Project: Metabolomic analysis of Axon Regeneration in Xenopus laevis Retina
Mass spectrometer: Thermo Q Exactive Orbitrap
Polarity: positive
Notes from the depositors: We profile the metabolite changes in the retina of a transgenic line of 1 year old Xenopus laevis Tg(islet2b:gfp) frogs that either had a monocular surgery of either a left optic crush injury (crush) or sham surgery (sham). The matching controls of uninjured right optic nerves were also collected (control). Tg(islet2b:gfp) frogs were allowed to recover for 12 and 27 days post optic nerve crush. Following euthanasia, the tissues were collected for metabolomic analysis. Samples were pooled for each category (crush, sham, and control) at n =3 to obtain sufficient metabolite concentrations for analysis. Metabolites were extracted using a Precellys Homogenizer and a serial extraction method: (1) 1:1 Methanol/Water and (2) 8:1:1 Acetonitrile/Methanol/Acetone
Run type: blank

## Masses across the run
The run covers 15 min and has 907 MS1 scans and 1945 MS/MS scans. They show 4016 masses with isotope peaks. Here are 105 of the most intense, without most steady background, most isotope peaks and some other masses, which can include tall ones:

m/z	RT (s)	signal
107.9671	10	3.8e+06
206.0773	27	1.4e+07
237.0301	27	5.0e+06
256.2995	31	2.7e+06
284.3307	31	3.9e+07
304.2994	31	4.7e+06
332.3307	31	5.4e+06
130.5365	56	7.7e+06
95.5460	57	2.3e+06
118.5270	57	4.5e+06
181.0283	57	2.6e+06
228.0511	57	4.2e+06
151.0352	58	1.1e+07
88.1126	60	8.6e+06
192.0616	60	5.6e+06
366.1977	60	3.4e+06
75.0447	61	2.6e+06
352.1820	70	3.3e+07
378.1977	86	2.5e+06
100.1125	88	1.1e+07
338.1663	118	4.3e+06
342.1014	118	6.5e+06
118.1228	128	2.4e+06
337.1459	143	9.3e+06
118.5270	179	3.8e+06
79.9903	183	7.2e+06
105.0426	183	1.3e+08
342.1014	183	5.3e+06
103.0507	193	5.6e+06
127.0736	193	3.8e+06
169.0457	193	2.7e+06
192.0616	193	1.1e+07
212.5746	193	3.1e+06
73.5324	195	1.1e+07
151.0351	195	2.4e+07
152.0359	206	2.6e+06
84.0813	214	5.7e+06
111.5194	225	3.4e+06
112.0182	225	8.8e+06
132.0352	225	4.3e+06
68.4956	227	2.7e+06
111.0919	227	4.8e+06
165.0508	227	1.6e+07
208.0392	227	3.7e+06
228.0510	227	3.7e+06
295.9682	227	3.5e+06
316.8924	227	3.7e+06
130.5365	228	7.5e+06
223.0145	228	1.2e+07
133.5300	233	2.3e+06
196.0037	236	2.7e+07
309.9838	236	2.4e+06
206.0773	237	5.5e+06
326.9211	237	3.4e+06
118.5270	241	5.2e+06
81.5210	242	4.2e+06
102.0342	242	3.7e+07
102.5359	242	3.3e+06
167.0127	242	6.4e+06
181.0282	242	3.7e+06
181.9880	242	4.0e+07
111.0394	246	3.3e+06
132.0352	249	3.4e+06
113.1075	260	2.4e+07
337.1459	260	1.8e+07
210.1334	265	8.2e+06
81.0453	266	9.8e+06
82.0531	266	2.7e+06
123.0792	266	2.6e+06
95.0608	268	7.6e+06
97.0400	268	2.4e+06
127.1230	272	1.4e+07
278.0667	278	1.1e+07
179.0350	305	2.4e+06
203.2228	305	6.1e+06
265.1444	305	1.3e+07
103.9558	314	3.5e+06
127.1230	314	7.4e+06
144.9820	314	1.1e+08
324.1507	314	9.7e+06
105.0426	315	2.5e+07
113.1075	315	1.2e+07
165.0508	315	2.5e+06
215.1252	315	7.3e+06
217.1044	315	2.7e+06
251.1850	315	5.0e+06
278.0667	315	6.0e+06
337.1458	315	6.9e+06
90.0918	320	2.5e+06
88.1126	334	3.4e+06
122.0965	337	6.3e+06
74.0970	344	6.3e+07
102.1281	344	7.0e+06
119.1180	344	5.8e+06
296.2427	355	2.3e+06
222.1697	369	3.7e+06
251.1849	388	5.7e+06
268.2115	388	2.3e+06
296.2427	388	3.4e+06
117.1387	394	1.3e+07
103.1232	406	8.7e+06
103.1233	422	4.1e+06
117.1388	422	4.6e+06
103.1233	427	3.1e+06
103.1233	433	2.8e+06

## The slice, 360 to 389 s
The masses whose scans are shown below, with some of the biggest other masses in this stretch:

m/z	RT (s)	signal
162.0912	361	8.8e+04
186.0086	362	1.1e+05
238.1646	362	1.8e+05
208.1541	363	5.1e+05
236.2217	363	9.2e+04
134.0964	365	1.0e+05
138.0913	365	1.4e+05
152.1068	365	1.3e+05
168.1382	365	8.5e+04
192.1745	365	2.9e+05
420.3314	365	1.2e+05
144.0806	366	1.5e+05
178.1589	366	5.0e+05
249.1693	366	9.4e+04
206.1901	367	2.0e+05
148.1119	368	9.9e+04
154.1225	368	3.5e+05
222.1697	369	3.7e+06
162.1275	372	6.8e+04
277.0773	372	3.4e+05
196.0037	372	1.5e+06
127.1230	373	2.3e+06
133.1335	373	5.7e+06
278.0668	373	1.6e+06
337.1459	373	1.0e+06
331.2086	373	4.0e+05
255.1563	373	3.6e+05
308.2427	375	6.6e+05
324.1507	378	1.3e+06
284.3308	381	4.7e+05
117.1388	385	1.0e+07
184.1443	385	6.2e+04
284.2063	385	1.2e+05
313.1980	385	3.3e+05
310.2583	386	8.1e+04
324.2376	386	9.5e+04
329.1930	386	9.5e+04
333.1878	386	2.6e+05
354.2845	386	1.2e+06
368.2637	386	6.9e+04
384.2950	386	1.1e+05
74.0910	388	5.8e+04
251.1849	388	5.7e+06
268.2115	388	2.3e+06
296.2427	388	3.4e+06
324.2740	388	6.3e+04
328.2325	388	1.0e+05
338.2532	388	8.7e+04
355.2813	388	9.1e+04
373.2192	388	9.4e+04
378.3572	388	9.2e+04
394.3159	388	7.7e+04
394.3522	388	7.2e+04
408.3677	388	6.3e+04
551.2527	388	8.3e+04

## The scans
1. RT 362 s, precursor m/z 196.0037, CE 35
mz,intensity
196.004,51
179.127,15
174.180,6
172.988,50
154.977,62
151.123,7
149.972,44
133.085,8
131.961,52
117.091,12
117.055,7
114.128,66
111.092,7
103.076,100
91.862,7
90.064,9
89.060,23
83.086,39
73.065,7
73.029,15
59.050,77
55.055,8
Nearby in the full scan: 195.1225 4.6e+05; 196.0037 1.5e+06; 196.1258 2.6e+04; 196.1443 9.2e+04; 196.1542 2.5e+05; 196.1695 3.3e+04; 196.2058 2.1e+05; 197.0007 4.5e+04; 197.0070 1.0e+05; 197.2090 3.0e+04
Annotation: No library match. No confident formula.

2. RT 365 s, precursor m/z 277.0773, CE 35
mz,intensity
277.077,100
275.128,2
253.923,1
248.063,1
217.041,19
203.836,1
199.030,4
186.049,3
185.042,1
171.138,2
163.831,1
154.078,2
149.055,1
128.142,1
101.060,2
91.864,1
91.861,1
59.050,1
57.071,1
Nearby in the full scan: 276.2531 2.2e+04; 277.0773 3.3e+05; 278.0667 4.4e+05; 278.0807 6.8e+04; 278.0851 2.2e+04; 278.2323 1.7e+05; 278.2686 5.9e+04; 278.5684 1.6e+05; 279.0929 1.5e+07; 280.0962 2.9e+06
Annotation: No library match. Candidate ion formulas, none certain: C14H11F2N2O2+ 0.16. Losses from the precursor: C6H6 to 199.030.

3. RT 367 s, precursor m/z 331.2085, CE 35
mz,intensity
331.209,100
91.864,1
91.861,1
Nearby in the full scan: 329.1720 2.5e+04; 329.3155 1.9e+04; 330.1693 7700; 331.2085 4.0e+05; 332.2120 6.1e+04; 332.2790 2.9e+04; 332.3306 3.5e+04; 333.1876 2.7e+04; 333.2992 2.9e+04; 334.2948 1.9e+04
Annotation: Composition C15H32NaO6+; not identified further. Another ion of the same compound would help confirm this.

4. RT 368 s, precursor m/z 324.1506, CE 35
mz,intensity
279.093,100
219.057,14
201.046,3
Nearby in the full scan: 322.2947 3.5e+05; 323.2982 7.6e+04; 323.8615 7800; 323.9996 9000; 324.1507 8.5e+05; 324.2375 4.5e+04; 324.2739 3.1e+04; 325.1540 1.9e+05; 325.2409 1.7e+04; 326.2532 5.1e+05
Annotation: Ion formula probably C20H23NOP+.
Peak formulas, by exact mass:
  279.093: C18H16OP+

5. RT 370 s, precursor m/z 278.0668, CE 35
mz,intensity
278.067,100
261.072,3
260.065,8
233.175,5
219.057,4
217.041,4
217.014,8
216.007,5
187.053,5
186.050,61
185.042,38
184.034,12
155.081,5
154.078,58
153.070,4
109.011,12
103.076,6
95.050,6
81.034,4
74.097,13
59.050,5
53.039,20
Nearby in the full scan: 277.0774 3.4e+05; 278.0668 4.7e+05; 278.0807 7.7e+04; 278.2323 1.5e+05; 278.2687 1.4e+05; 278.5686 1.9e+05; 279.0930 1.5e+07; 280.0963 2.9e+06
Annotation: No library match. Candidate ion formulas, none certain: C14H16NOS2+ 0.08. Low-mass fragments fit 95.050 C6H7O+, 81.034 C5H5O+, 74.097 C4H12N+. The spectrum may be mixed.

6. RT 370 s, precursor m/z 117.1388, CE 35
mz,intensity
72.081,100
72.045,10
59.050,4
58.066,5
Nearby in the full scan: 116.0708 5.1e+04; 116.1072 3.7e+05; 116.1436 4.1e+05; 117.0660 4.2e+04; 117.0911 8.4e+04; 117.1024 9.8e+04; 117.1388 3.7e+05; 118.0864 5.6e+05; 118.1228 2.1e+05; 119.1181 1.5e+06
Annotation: Likely formula C6H16N2 ([M+H]+, ion C6H17N2+).
Peak formulas, by exact mass:
  72.081: C4H10N+
  58.066: C3H8N+

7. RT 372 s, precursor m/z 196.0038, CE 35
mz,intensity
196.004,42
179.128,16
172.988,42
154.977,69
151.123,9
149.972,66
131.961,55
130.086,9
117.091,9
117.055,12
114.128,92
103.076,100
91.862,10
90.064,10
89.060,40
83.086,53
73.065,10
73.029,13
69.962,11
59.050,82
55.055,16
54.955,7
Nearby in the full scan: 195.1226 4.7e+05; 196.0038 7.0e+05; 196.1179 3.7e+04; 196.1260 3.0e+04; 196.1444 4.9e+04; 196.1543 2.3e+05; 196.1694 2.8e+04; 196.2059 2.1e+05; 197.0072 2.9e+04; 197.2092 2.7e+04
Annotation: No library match. No confident formula.

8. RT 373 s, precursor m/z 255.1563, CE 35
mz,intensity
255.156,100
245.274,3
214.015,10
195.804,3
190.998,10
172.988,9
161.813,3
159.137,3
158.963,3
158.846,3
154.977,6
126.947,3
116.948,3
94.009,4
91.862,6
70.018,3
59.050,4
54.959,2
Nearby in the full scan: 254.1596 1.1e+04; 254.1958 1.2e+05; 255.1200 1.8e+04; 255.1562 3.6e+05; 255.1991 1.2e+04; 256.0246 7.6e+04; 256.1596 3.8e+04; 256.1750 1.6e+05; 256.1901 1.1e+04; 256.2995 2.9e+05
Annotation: Composition C12H24NaO4+; not identified further. Another ion of the same compound would help confirm this.

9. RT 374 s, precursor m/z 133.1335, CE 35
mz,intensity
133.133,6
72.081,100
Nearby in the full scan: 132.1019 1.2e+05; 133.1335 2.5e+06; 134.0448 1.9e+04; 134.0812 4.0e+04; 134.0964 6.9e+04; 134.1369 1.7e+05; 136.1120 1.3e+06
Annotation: Likely formula C6H16N2O ([M+H]+, ion C6H17N2O+). This scan alone may not settle the call.
Candidates for C6H16N2O [M+H]+, with the chance of each:
  2-(dimethylamino)-N,N-dimethylethanamine oxide, CN(C)CC[N+](C)(C)[O-] (in silico) 0.05
  2-[2-(dimethylamino)ethoxy]ethanamine, CN(C)CCOCCN 0.05
  none of these 0.90
Peak formulas, by exact mass:
  133.133: C6H17N2O+ (precursor)
  72.081: C4H10N+

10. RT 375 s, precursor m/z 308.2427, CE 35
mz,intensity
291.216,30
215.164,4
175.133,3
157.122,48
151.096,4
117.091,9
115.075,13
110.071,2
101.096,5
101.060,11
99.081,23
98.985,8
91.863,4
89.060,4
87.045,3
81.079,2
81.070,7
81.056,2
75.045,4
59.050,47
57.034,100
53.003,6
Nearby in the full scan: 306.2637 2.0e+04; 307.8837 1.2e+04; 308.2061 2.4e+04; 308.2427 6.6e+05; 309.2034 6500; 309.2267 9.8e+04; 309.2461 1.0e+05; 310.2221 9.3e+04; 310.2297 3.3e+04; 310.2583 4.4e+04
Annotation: Likely formula C15H30O5 ([M+NH4]+, ion C15H34NO5+).
Candidates for C15H30O5 [M+NH4]+, with the chance of each:
  C=CCOCC(C)OCC(C)OCC(C)OCC(C)O 0.44
  2-[2-[2-(2-prop-2-enoxypropoxy)propoxy]propoxy]propan-1-ol, C=CCOC(C)COC(C)COC(C)COC(C)CO 0.09
  CC1COC(C)COC(C)COC(C)COC(C)CO1 (in silico) 0.03
  none of these 0.44
Peak formulas, by exact mass:
  157.122: C9H17O2+
  117.091: C6H13O2+
  115.075: C6H11O2+
  101.096: C6H13O+
  101.060: C5H9O2+
  99.081: C6H11O+
  89.060: C4H9O2+
  81.070: C6H9+
  59.050: C3H7O+
  57.034: C3H5O+
  53.003: C3HO+

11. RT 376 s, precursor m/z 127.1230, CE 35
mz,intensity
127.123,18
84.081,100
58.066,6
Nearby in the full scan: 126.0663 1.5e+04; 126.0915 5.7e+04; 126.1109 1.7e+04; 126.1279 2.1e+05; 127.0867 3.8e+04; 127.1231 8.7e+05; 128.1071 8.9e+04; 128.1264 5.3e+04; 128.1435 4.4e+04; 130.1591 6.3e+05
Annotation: Composition C7H15N2+; not identified further.
Peak formulas, by exact mass:
  127.123: C7H15N2+ (precursor)
  84.081: C5H10N+
  58.066: C3H8N+

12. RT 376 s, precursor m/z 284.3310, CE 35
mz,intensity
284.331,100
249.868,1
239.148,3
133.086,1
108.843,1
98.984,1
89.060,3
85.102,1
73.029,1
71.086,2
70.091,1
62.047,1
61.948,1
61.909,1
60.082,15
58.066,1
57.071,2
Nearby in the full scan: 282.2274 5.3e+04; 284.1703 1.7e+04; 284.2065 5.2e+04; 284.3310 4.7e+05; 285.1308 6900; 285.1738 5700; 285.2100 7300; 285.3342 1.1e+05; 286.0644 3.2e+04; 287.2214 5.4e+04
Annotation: Tentatively cetrimonium, CCCCCCCCCCCCCCCC[N+](C)(C)C or a related isomer (C19H42N, [M]+). Class: Organonitrogen compounds. This scan alone may not settle the call.
Candidates for C19H42N [M]+, with the chance of each:
  cetrimonium, CCCCCCCCCCCCCCCC[N+](C)(C)C 0.35
  none of these 0.65
Peak formulas, by exact mass:
  284.331: C19H42N+ (precursor)
  85.102: C6H13+
  71.086: C5H11+
  60.082: C3H10N+
  58.066: C3H8N+
  57.071: C4H9+

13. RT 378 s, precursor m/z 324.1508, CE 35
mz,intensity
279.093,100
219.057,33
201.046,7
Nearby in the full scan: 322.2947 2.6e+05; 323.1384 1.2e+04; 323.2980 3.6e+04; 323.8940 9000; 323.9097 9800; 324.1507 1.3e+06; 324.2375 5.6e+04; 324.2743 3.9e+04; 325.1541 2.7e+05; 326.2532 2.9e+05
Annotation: Ion formula probably C20H23NOP+.
Peak formulas, by exact mass:
  279.093: C18H16OP+
  201.046: C12H10OP+

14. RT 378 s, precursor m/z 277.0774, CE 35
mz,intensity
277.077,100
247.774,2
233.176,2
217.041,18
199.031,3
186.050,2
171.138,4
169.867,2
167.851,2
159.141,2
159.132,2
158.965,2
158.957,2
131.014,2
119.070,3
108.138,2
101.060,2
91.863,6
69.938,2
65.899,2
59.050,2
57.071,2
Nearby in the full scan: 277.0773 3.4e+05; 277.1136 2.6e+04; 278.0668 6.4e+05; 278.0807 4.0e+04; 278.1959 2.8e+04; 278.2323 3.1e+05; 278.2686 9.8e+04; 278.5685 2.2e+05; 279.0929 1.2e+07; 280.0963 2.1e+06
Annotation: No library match. No confident formula. Losses from the precursor: C6H6 to 199.031.

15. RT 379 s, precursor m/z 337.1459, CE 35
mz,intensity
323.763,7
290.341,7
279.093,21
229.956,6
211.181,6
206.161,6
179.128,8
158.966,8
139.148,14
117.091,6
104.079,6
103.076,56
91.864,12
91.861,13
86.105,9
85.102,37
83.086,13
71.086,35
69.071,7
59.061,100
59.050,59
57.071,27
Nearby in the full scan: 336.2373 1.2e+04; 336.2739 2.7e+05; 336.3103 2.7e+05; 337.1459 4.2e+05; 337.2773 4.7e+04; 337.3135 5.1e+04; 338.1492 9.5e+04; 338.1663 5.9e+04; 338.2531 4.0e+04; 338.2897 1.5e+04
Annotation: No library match. No confident formula. Low-mass fragments fit 139.148 C10H19+, 117.091 C6H13O2+, 103.076 C5H11O2+, 85.102 C6H13+, 83.086 C6H11+.

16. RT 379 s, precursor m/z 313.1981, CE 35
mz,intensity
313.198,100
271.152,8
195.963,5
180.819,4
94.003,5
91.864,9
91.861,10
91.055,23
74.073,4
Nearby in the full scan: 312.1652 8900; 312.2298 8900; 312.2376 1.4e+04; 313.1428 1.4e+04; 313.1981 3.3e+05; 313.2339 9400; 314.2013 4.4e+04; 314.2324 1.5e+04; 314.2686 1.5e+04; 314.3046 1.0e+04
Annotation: Likely formula C15H30O5 ([M+Na]+, ion C15H30NaO5+). Another ion of the same compound would help confirm this.
Peak formulas, by exact mass:
  313.198: C15H30NaO5+ (precursor)
  271.152: C12H24NaO5+
  91.055: C7H7+

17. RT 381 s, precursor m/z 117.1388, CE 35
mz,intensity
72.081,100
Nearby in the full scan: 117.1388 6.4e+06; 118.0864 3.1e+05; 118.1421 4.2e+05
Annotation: Likely Tetramethylethylenediamine, CN(C)CCN(C)C (C6H16N2, [M+H]+).
Candidates for C6H16N2 [M+H]+, with the chance of each:
  Tetramethylethylenediamine, CN(C)CCN(C)C 0.79
  N,N'-Diethylethylenediamine, CCNCCNCC 0.04
  none of these 0.17
Peak formulas, by exact mass:
  72.081: C4H10N+

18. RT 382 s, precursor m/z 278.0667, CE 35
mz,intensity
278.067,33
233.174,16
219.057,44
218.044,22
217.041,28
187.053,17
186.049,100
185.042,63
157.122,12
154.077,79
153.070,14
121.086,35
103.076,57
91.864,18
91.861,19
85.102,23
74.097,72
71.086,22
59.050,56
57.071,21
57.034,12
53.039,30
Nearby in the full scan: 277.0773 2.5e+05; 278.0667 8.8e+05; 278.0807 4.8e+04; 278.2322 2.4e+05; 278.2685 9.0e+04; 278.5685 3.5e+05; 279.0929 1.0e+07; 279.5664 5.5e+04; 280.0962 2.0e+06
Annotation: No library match. No confident formula. Low-mass fragments fit 74.097 C4H12N+.

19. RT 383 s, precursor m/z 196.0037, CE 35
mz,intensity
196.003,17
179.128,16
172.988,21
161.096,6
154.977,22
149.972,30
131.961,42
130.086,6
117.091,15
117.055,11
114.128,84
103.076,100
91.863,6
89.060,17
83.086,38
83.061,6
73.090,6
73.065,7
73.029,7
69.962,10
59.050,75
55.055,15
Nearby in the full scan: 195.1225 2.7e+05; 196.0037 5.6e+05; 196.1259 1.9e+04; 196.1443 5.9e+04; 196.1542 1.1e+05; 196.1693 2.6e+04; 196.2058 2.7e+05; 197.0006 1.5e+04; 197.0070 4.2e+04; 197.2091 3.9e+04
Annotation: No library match. No confident formula.

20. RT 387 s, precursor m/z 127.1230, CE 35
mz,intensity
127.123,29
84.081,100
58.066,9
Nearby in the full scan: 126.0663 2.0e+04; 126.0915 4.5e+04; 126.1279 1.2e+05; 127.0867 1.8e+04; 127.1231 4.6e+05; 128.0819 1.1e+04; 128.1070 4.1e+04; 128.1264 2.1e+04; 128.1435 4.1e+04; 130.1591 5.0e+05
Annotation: Composition C7H15N2+; not identified further.
Peak formulas, by exact mass:
  127.123: C7H15N2+ (precursor)
  84.081: C5H10N+
  58.066: C3H8N+

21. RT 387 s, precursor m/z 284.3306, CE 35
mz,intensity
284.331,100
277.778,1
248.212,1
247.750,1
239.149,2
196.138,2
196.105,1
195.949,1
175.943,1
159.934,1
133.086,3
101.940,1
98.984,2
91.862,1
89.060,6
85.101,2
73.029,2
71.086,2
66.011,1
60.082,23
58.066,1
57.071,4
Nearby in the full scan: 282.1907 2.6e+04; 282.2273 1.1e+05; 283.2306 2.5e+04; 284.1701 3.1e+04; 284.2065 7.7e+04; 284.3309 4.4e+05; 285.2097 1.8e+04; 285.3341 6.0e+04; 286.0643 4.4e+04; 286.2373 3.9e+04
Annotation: Composition C19H42N+; not identified further. This scan alone may not settle the call.
Peak formulas, by exact mass:
  284.331: C19H42N+ (precursor)
  85.101: C6H13+
  71.086: C5H11+
  60.082: C3H10N+
  58.066: C3H8N+
  57.071: C4H9+

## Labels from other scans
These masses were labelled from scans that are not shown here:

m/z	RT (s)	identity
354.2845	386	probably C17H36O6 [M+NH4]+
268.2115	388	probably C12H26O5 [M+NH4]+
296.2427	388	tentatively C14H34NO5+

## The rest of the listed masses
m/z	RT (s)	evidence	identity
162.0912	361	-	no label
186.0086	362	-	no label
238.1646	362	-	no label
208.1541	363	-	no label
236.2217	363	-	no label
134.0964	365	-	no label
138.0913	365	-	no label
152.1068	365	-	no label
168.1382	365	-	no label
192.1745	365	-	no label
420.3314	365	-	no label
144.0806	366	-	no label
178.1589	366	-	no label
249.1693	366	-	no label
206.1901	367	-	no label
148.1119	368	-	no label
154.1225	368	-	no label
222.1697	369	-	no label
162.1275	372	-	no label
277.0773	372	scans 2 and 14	no label
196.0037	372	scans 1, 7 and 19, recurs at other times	no label (perhaps background, or a peak's tail)
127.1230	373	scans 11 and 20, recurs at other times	C7H15N2+ (perhaps background, or a peak's tail)
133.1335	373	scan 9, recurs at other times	probably C6H16N2O [M+H]+ (perhaps background, or a peak's tail)
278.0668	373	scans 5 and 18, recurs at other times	no label (perhaps background, or a peak's tail)
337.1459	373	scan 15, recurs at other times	no label (perhaps background, or a peak's tail)
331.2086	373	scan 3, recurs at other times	probably C15H32NaO6+ (perhaps background, or a peak's tail)
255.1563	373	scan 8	probably C12H24NaO4+
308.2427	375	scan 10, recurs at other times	probably C15H30O5 [M+NH4]+ (perhaps background, or a peak's tail)
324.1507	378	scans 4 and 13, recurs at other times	tentatively C20H23NOP+ (perhaps background, or a peak's tail)
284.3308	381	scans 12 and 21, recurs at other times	tentatively cetrimonium or an isomer, C19H42N [M]+, usually a lab contaminant (perhaps background, or a peak's tail)
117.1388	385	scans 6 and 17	likely Tetramethylethylenediamine, C6H16N2 [M+H]+, usually a lab contaminant
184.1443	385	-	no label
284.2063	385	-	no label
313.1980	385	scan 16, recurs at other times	probably C15H30O5 [M+Na]+ (perhaps background, or a peak's tail)
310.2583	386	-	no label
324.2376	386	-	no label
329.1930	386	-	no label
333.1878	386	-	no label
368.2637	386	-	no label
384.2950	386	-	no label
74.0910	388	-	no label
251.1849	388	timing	probably [M+H]+ of the molecule that gives 268.2115 (C12H26O5)
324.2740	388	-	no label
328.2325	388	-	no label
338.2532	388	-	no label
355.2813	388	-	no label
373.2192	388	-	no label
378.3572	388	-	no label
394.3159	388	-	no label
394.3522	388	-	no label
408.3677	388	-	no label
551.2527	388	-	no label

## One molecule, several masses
- At 388 s, 2 masses probably come from one molecule, C12H26O5: 268.2115 [M+NH4]+ and 251.1849 [M+H]+.